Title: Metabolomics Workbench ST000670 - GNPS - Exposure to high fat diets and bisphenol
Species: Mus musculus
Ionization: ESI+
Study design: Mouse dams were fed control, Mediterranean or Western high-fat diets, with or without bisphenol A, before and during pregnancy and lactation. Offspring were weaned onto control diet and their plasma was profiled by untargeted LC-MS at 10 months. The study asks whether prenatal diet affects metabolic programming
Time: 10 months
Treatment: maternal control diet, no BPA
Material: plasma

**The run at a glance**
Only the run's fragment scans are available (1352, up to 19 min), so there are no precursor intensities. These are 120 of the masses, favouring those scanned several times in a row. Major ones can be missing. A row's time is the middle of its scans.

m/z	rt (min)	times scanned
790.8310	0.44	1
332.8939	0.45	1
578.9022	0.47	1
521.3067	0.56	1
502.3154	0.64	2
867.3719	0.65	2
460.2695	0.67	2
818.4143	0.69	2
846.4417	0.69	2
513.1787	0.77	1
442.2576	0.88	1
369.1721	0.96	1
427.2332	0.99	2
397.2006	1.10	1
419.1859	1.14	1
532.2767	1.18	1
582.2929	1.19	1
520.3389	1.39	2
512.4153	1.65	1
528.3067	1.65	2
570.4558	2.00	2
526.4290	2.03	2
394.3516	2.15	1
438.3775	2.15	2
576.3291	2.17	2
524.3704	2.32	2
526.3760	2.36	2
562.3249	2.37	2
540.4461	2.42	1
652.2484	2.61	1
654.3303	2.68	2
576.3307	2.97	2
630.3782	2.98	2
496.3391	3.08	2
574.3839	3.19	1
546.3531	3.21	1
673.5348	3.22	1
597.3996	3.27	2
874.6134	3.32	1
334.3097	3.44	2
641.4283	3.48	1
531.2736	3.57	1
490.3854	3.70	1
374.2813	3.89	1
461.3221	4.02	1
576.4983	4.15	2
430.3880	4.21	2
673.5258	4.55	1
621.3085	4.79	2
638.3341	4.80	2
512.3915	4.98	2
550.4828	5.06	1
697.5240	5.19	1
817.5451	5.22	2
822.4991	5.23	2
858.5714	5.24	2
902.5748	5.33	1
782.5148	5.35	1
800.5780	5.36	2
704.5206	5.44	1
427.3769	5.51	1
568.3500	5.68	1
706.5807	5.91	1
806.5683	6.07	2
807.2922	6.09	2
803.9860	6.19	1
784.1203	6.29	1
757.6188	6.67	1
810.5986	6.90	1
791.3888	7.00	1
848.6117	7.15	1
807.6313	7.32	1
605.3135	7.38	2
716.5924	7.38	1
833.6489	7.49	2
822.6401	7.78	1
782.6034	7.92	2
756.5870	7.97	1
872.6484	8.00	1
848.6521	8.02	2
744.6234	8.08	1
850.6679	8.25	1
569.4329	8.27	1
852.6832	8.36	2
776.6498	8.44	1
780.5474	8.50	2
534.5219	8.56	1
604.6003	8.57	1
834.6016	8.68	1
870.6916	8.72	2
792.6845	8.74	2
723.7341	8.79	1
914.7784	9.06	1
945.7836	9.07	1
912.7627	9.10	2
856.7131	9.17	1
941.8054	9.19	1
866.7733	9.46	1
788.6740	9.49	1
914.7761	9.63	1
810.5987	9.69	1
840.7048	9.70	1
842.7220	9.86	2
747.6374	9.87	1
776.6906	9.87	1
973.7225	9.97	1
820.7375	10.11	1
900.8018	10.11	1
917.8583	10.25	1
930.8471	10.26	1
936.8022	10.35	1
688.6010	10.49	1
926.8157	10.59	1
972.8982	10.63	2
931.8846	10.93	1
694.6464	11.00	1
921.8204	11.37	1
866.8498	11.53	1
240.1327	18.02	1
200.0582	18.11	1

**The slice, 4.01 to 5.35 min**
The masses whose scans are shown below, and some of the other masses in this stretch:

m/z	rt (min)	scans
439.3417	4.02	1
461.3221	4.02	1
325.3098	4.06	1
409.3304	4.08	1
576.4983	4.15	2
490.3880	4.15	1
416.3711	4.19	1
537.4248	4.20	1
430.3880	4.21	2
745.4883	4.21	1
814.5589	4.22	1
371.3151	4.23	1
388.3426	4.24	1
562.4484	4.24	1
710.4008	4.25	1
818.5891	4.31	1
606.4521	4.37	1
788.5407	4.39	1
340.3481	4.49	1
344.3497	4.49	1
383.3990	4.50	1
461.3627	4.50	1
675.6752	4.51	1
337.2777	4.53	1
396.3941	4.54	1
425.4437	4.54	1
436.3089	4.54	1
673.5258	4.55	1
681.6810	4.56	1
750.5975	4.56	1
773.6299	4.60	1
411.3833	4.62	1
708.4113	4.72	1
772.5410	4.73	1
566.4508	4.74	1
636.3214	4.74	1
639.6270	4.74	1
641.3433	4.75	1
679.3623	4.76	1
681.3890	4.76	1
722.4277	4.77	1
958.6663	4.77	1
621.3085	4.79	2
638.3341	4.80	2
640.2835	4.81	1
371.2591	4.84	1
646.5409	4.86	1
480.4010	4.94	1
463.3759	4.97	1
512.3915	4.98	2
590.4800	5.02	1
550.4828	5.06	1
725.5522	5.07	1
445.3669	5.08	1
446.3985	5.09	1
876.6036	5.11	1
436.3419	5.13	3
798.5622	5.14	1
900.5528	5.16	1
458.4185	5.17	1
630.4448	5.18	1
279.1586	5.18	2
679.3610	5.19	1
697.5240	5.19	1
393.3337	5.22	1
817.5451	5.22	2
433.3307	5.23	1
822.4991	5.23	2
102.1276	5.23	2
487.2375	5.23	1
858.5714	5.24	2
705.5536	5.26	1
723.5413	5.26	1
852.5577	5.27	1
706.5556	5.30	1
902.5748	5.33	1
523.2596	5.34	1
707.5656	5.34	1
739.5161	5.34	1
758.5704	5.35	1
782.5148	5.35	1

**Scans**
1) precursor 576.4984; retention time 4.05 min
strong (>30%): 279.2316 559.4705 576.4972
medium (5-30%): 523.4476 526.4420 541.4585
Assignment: Likely formula C36H62O4 ([M+NH4]+, ion C36H66NO4+).
Assigned peaks:
  576.4972 C36H66NO4+ (precursor)
  559.4705 C36H63O4+ (loss of NH3)
  541.4585 C36H61O3+ (loss of H2O + NH3)
  279.2316 C18H31O2+

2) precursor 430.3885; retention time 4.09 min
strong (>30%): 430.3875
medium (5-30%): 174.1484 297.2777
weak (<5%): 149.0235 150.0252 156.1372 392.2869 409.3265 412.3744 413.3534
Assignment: Likely formula C25H51NO4 ([M+H]+, ion C25H52NO4+).
Assigned peaks:
  430.3875 C25H52NO4+ (precursor)
  297.2777 C19H37O2+ (loss of C6H15NO2)
  174.1484 C9H20NO2+
Candidates for C25H51NO4 [M+H]+, with the chance of each:
  CCCCCCCCCCCCCCCC(=O)OC(C)CN(CC(C)O)CC(C)O (in silico): 0.17
  other: 0.83

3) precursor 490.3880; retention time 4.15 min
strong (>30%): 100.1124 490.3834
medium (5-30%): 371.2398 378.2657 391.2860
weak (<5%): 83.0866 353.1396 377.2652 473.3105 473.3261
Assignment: Candidate ion formulas, none certain: C30H52NO4+ 0.59. If right, neutral C30H51NO4, [M+H]+. Assuming C30H52NO4+: fragments: 391.2860 C24H39O4+, 378.2657 C22H36NO4+, 100.1124 C6H14N+.

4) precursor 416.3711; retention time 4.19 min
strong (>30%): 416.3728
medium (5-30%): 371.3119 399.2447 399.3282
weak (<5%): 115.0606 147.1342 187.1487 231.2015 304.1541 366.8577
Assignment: Best ion formula, uncertain: C24H50NO4+. This scan alone may not settle the call.

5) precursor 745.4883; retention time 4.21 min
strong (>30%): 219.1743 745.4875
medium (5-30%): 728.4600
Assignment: Tentatively CC(C)(C)c1cc(Cn2c(=O)n(Cc3cc(C(C)(C)C)c(O)c(C(C)(C)C)c3)c(=O)n(Cc3cc(C(C)(C)C)c(O)c(C(C)(C)C)c3)c2=O)ccc1O (C44H61N3O6, [M+NH4]+).
Assigned peaks:
  745.4875 C44H65N4O6+ (precursor)
  728.4600 C44H62N3O6+ (loss of NH3)
  219.1743 C15H23O+
Candidates for C44H61N3O6 [M+NH4]+, with the chance of each:
  CC(C)(C)c1cc(Cn2c(=O)n(Cc3cc(C(C)(C)C)c(O)c(C(C)(C)C)c3)c(=O)n(Cc3cc(C(C)(C)C)c(O)c(C(C)(C)C)c3)c2=O)ccc1O: 0.67
  other: 0.33

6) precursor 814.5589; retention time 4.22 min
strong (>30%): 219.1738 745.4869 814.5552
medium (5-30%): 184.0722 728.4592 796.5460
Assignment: Likely formula C44H80NO10P ([M+H]+, ion C44H81NO10P+). This scan alone may not settle the call.
Assigned peaks:
  814.5552 C44H81NO10P+ (precursor)
  796.5460 C44H79NO9P+ (loss of H2O)
  745.4869 C39H72NO10P+•
  728.4592 C39H69O10P+•
  219.1738 C15H23O+

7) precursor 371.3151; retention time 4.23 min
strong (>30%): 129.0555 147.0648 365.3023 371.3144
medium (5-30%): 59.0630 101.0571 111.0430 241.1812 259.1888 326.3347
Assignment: The ion is C22H43O4+.

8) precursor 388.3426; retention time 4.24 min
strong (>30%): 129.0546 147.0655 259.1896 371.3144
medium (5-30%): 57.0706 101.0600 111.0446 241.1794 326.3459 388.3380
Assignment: [M+NH4]+ of C22H42O4, probably Di(2-ethylhexyl) adipate, CCCCC(CC)COC(=O)CCCCC(=O)OCC(CC)CCCC. Class: Fatty Acyls.
Assigned peaks:
  388.3380 C22H46NO4+ (precursor)
  371.3144 C22H43O4+ (loss of NH3)
  259.1896 C14H27O4+ from *OC(=O)CCCCC(=O)OCC(CC)CCCC
  147.0655 C6H11O4+
  129.0546 C6H9O3+
  111.0446 C6H7O2+
  101.0600 C5H9O2+
  57.0706 C4H9+ from *CCCC
Candidates for C22H42O4 [M+NH4]+, with the chance of each:
  Di(2-ethylhexyl) adipate, CCCCC(CC)COC(=O)CCCCC(=O)OCC(CC)CCCC: 0.84
  Dioctyl adipate, CCCCCCCCOC(=O)CCCCC(=O)OCCCCCCCC: 0.07
  other: 0.09

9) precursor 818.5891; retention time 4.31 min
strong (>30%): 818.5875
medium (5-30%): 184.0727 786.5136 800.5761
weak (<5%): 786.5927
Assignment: Best ion formula, uncertain: C44H85NO10P+. This scan alone may not settle the call.
Assigned peaks:
  818.5875 C44H85NO10P+ (precursor)
  800.5761 C44H83NO9P+ (loss of H2O)
  184.0727 C5H15NO4P+

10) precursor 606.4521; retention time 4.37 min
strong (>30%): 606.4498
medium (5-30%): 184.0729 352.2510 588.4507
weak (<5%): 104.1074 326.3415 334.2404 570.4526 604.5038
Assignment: Best ion formula, uncertain: C32H65NO7P+.

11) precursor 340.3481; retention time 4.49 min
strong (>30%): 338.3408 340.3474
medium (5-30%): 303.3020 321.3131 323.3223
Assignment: Best ion formula, uncertain: C22H44NO+. The selected precursor is its M+2 isotope peak.

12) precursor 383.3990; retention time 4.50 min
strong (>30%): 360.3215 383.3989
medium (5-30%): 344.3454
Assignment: Best ion formula, uncertain: C24H51N2O+. This scan alone may not settle the call. Some main peaks are unassigned, so the spectrum may be mixed.

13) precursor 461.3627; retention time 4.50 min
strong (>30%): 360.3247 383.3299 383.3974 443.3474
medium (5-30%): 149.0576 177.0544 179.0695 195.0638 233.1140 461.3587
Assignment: Best ion formula, uncertain: C29H49O4+. This scan alone may not settle the call.
Assigned peaks:
  461.3587 C29H49O4+ (precursor)
  383.3299 C27H43O+ (loss of C2H6O3)
  179.0695 C10H11O3+
  177.0544 C10H9O3+
Candidates for C29H48O4 [M+H]+, with the chance of each:
  Cc1c(C)c2c(c(C(=O)O)c1O)CCC(C)(CCCC(C)CCCC(C)CCCC(C)C)O2: 0.20
  Cc1c(O)c(C)c(C(=O)O)c2c1CCC(C)(CCCC(C)CCCC(C)CCCC(C)C)O2: 0.17
  Cc1c(O)c(C(=O)O)c(C)c2c1CCC(C)(CCCC(C)CCCC(C)CCCC(C)C)O2 (in silico): 0.03
  CCCCCCCCCCCCCCCCC1(C)CCc2c(c(C)c(C)c(O)c2C(=O)O)O1: 0.03
  other: 0.57

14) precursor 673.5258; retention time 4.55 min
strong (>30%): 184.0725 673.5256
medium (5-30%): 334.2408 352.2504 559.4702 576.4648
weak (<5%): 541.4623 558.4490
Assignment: [M+H]+ of SM 32:2;O2, C37H73N2O6P (rule-based lipid annotation).
Assigned peaks:
  673.5256 C37H74N2O6P+ (precursor)
  184.0725 C5H15NO4P+

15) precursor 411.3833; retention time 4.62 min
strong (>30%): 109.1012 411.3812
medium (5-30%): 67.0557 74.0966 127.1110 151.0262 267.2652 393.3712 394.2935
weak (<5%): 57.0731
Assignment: By mass alone: 109.1012 C8H13+, 74.0966 C4H12N+.

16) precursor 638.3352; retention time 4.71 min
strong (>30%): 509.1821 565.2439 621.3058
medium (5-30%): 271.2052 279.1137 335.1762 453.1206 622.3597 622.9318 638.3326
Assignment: The ion is C33H54NO7P2+. Another ion of the same compound would help confirm this.

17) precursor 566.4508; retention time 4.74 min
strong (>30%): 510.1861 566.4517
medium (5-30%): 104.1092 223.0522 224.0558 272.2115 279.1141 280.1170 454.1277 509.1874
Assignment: Best ion formula, uncertain: C30H65NO6P+.

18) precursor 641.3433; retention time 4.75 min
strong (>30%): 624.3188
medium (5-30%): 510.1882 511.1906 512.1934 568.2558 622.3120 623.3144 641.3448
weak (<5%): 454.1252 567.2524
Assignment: Candidate ion formulas, none certain: C35H49N2O9+ 0.15. Mass differences fit NH3 to 624.3188.

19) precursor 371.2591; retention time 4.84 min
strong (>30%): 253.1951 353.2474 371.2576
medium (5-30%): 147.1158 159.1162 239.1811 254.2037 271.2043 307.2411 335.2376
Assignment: The ion is C24H35O3+. Class: Steroids and steroid derivatives.
Assigned peaks:
  371.2576 C24H35O3+ (precursor)
  353.2474 C24H33O2+ (loss of H2O)
  335.2376 C24H31O+ (loss of 2 H2O)
  307.2411 C23H31+ (loss of CH2O2 + H2O)
  271.2043 C19H27O+ (loss of C5H8O2)
  254.2037 C19H26+•
  253.1951 C19H25+ (loss of C5H10O3)
  159.1162 C12H15+

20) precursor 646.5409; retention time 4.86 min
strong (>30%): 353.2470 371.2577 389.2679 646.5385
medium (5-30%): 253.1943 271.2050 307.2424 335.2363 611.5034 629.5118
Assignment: Best ion formula, uncertain: C40H72NO5+.
Assigned peaks:
  646.5385 C40H72NO5+ (precursor)
  629.5118 C40H69O5+ (loss of NH3)
  611.5034 C40H67O4+ (loss of H2O + NH3)
  389.2679 C24H37O4+
  353.2470 C24H33O2+
  335.2363 C24H31O+
  307.2424 C23H31+
  271.2050 C19H27O+
  253.1943 C19H25+

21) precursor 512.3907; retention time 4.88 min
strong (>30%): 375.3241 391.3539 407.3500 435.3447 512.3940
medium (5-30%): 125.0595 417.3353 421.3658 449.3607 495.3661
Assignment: Likely formula C29H50O6 ([M+NH4]+, ion C29H54NO6+).
Assigned peaks:
  512.3940 C29H54NO6+ (precursor)
  495.3661 C29H51O6+ (loss of NH3)
  449.3607 C28H49O4+ (loss of CH5NO2)
  435.3447 C27H47O4+ (loss of C2H7NO2)
  421.3658 C27H49O3+ (loss of C2H5NO3)
  417.3353 C27H45O3+
  407.3500 C26H47O3+ (loss of C3H7NO3)
  375.3241 C25H43O2+ (loss of C4H11NO4)
  125.0595 C7H9O2+

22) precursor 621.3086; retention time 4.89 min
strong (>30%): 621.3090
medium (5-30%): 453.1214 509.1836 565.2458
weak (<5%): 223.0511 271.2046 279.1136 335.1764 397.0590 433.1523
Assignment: Likely formula C33H50O7P2 ([M+H]+, ion C33H51O7P2+).
Assigned peaks:
  621.3090 C33H51O7P2+ (precursor)
  565.2458 C29H43O7P2+ (loss of C4H8)
  509.1836 C25H35O7P2+ (loss of C8H16)
  453.1214 C21H27O7P2+ (loss of C12H24)
  433.1523 C19H31O7P2+ (loss of C14H20)
  397.0590 C17H19O7P2+
  271.2046 C19H27O+
  223.0511 C11H12O3P+

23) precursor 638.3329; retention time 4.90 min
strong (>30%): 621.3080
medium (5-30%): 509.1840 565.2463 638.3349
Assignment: Comes out with scan 22, and together they fit one molecule, C33H50O7P2, as [M+H]+ there and [M+NH4]+ here. That would make the ion C33H54NO7P2+.
Assigned peaks:
  638.3349 C33H54NO7P2+ (precursor)
  621.3080 C33H51O7P2+ (loss of NH3)
  565.2463 C29H43O7P2+ (loss of C4H11N)
  509.1840 C25H35O7P2+ (loss of C8H19N)
Candidates for C33H50O7P2 [M+NH4]+, with the chance of each:
  CC(C)(C)c1ccc(OP2OCC3(CO2)COP(=O)(Oc2ccc(C(C)(C)C)cc2C(C)(C)C)OC3)c(C(C)(C)C)c1: 0.39
  other: 0.61

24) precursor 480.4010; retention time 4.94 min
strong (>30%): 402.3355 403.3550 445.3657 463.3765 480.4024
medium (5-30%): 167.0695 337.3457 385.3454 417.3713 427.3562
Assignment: The ion is C29H54NO4+.
Assigned peaks:
  480.4024 C29H54NO4+ (precursor)
  463.3765 C29H51O4+ (loss of NH3)
  445.3657 C29H49O3+ (loss of H2O + NH3)
  427.3562 C29H47O2+ (loss of 2 H2O + NH3)
  417.3713 C28H49O2+ (loss of CH5NO2)
  403.3550 C27H47O2+ (loss of C2H7NO2)
  402.3355 C26H44NO2+
  385.3454 C27H45O+
  337.3457 C23H45O+ (loss of C6H9NO3)
  167.0695 C9H11O3+

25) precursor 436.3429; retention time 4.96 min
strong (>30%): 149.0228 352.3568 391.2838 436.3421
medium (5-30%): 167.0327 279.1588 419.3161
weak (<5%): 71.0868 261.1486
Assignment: The ion is C26H46NO4+.
Assigned peaks:
  436.3421 C26H46NO4+ (precursor)
  419.3161 C26H43O4+ (loss of NH3)
  391.2838 C24H39O4+ (loss of C2H7N)
  352.3568 C23H46NO+ (loss of C3O3)
  279.1588 C16H23O4+ (loss of C10H23N)
  149.0228 C8H5O3+

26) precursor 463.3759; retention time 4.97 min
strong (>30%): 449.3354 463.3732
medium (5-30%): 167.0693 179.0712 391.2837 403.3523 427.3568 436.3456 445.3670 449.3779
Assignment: Mass differences fit H2O to 445.3670, 2 H2O to 427.3568.

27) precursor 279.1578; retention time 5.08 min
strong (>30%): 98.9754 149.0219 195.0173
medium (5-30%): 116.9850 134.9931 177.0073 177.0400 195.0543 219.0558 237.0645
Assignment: The ion is C16H23O4+.

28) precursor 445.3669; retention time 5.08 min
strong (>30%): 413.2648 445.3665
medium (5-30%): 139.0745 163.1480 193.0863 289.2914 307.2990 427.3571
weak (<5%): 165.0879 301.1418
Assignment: Best ion formula, uncertain: C29H49O3+.

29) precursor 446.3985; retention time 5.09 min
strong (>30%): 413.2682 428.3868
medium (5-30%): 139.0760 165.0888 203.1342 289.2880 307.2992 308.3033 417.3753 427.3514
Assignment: The ion is C29H52NO2+.
Assigned peaks:
  428.3868 C29H50NO+ (loss of H2O)
  417.3753 C28H49O2+ (loss of CH3N)
  307.2992 C21H39O+ (loss of C8H13NO)
  289.2880 C21H37+ (loss of C8H15NO2)
  139.0760 C8H11O2+

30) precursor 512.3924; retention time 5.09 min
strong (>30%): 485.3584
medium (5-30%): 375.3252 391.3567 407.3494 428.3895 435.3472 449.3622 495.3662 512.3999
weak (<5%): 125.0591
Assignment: Best ion formula, uncertain: C29H54NO6+. This scan alone may not settle the call. Some main peaks are unassigned, so the spectrum may be mixed.

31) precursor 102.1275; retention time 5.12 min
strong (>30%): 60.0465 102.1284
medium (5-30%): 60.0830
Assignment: Best ion formula, uncertain: C6H16N+.

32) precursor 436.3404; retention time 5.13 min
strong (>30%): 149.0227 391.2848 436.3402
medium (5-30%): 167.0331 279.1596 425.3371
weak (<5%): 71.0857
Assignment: Likely formula C26H42O4 ([M+NH4]+, ion C26H46NO4+). This scan alone may not settle the call.
Assigned peaks:
  436.3402 C26H46NO4+ (precursor)
  391.2848 C24H39O4+ (loss of C2H7N)
  279.1596 C16H23O4+ (loss of C10H23N)
  167.0331 C8H7O4+
  149.0227 C8H5O3+
  71.0857 C5H11+

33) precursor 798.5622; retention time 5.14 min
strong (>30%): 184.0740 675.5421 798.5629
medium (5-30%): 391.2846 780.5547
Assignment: The ion is C44H81NO9P+.

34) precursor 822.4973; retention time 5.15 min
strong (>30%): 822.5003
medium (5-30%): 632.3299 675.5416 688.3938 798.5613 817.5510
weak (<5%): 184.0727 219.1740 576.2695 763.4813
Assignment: Best ion formula, uncertain: C48H69N3NaO7+. Another ion of the same compound would help confirm this.
Assigned peaks:
  822.5003 C48H69N3NaO7+ (precursor)
  763.4813 C47H66NNaO6+•
  219.1740 C15H23O+

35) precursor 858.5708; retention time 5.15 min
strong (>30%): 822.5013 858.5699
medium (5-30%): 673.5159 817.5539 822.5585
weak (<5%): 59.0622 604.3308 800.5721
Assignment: Best ion formula, uncertain: C50H76N5O7+. Another ion of the same compound would help confirm this.

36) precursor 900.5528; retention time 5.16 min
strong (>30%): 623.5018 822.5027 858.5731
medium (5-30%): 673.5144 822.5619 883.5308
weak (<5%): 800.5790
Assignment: Precursor ion composition C47H83NO13P+; no structure assigned.
Assigned peaks:
  883.5308 C47H80O13P+ (loss of NH3)
  800.5790 C44H83NO9P+ (loss of C3O4)

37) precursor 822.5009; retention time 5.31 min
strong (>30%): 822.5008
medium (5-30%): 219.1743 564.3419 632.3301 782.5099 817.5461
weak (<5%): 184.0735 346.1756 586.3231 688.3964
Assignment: Best ion formula, uncertain: C48H69N3NaO7+.
Assigned peaks:
  822.5008 C48H69N3NaO7+ (precursor)
  586.3231 C33H45N3NaO5+
  219.1743 C15H23O+
Candidates for C48H69N3O7 [M+Na]+, with the chance of each:
  CC(C)(C)c1cc(Cn2c(=O)n(Cc3cc(C(C)(C)C)c(O)c(C(C)(C)C)c3)c(=O)n(C(O)c3cc(C(C)(C)C)c(O)c(C(C)(C)C)c3)c2=O)cc(C(C)(C)C)c1O (in silico): 0.05
  CC(C)(C)c1cc(Cn2c(=O)n(Cc3cc(C(C)(C)C)c(O)c(C(C)(C)C)c3)c(=O)n(Cc3cc(C(C)(C)C)c(O)c(C(C)(C)CO)c3)c2=O)cc(C(C)(C)C)c1O (in silico): 0.05
  CC(C)(C)c1cc(Cn2c(=O)n(Cc3cc(C(C)(C)C)c(O)c(C(C)(C)C)c3)c(=O)n(Cc3cc(C(C)(C)C)c(O)c(C(C)(C)C)c3O)c2=O)cc(C(C)(C)C)c1O (in silico): 0.03
  other: 0.87

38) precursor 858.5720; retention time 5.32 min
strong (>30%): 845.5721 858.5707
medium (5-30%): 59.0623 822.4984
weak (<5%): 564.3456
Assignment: Best ion formula, uncertain: C50H76N5O7+. Another ion of the same compound would help confirm this.

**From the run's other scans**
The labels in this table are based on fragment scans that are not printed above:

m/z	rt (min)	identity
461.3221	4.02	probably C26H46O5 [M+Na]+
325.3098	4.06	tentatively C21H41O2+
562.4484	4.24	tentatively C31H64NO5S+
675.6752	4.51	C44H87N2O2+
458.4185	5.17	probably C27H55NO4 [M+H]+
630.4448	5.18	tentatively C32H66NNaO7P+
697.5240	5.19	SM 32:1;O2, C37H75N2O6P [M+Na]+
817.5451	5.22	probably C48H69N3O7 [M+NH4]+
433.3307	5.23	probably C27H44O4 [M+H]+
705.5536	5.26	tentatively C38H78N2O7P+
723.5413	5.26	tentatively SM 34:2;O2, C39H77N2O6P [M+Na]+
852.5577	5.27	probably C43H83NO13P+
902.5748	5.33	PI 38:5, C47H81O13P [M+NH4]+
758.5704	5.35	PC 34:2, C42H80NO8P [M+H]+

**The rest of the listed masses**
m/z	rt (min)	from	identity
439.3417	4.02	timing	probably [M+H]+ of the molecule that gives 461.3221 (C26H46O5)
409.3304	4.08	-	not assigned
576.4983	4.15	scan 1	probably C36H62O4 [M+NH4]+
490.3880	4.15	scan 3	not assigned
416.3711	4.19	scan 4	tentatively C24H50NO4+
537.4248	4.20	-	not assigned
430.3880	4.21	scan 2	probably C25H51NO4 [M+H]+
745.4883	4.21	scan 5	tentatively CC(C)(C)c1cc(Cn2c(=O)n(Cc3cc(C(C)(C)C)c(O)c(C(C)(C)C)c3)c(=O)n(Cc3cc(C(C)(C)C)c(O)c(C(C)(C)C)c3)c2=O)ccc1O, C44H61N3O6 [M+NH4]+, usually a lab contaminant
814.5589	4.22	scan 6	probably C44H80NO10P [M+H]+
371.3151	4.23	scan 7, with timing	probably [M+H]+ of the molecule that gives 388.3426 (likely Di(2-ethylhexyl) adipate), usually a lab contaminant
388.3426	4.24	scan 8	likely Di(2-ethylhexyl) adipate, C22H42O4 [M+NH4]+, usually a lab contaminant
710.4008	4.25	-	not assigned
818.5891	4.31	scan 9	tentatively C44H85NO10P+
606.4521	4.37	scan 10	tentatively C32H65NO7P+
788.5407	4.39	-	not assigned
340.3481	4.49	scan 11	perhaps an isotope peak of C22H44NO+
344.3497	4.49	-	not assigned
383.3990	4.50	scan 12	tentatively C24H51N2O+ (the spectrum may be mixed)
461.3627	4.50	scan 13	tentatively C29H49O4+
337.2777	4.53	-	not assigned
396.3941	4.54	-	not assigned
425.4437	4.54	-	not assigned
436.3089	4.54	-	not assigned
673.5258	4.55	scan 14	SM 32:2;O2, C37H73N2O6P [M+H]+
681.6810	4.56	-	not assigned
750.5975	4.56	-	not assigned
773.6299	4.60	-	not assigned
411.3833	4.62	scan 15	not assigned
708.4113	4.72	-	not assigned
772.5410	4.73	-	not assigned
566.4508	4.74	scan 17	tentatively C30H65NO6P+
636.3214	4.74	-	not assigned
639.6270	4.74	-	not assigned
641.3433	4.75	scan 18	not assigned
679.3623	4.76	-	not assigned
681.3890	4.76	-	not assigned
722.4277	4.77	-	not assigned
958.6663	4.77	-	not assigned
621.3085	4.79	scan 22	probably C33H50O7P2 [M+H]+
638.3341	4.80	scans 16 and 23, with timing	probably [M+NH4]+ of the molecule that gives 621.3085 (C33H50O7P2)
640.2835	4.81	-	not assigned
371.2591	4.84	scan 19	C24H35O3+
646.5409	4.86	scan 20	tentatively C40H72NO5+
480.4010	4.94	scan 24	C29H54NO4+
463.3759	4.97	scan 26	not assigned
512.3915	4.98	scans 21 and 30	probably C29H50O6 [M+NH4]+
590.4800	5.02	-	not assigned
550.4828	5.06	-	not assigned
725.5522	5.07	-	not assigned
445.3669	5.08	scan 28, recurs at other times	tentatively C29H49O3+ (perhaps background, or a peak's tail)
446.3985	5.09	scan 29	C29H52NO2+
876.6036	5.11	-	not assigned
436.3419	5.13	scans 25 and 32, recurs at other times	probably C26H42O4 [M+NH4]+ (perhaps background, or a peak's tail)
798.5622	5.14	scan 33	probably C44H81NO9P+
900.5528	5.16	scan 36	C47H83NO13P+
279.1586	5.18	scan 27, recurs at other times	probably C16H23O4+ (perhaps background, or a peak's tail)
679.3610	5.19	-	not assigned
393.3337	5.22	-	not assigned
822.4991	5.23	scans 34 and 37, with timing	probably [M+Na]+ of the molecule that gives 817.5451 (C48H69N3O7)
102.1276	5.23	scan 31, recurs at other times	tentatively C6H16N+ (perhaps background, or a peak's tail)
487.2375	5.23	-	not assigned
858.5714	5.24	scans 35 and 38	tentatively C50H76N5O7+
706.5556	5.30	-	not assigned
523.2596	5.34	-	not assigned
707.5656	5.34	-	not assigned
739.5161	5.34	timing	probably [M+K]+ of the molecule that gives 723.5413 (tentatively SM 34:2;O2)
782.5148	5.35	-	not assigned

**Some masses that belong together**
- At 4.02 min, 2 masses probably come from one molecule, C26H46O5: 461.3221 [M+Na]+ and 439.3417 [M+H]+.
- At 4.24 min, 2 masses probably come from one molecule, likely Di(2-ethylhexyl) adipate (C22H42O4), usually a lab contaminant: 388.3426 [M+NH4]+ and 371.3151 [M+H]+.
- At 4.79 min, 2 masses probably come from one molecule, C33H50O7P2: 621.3085 [M+H]+ and 638.3341 [M+NH4]+.
- At 5.22 min, 2 masses probably come from one molecule, C48H69N3O7: 817.5451 [M+NH4]+ and 822.4991 [M+Na]+.
- At 5.26 min, 2 masses probably come from one molecule, tentatively SM 34:2;O2 (C39H77N2O6P): 723.5413 [M+Na]+ and 739.5161 [M+K]+.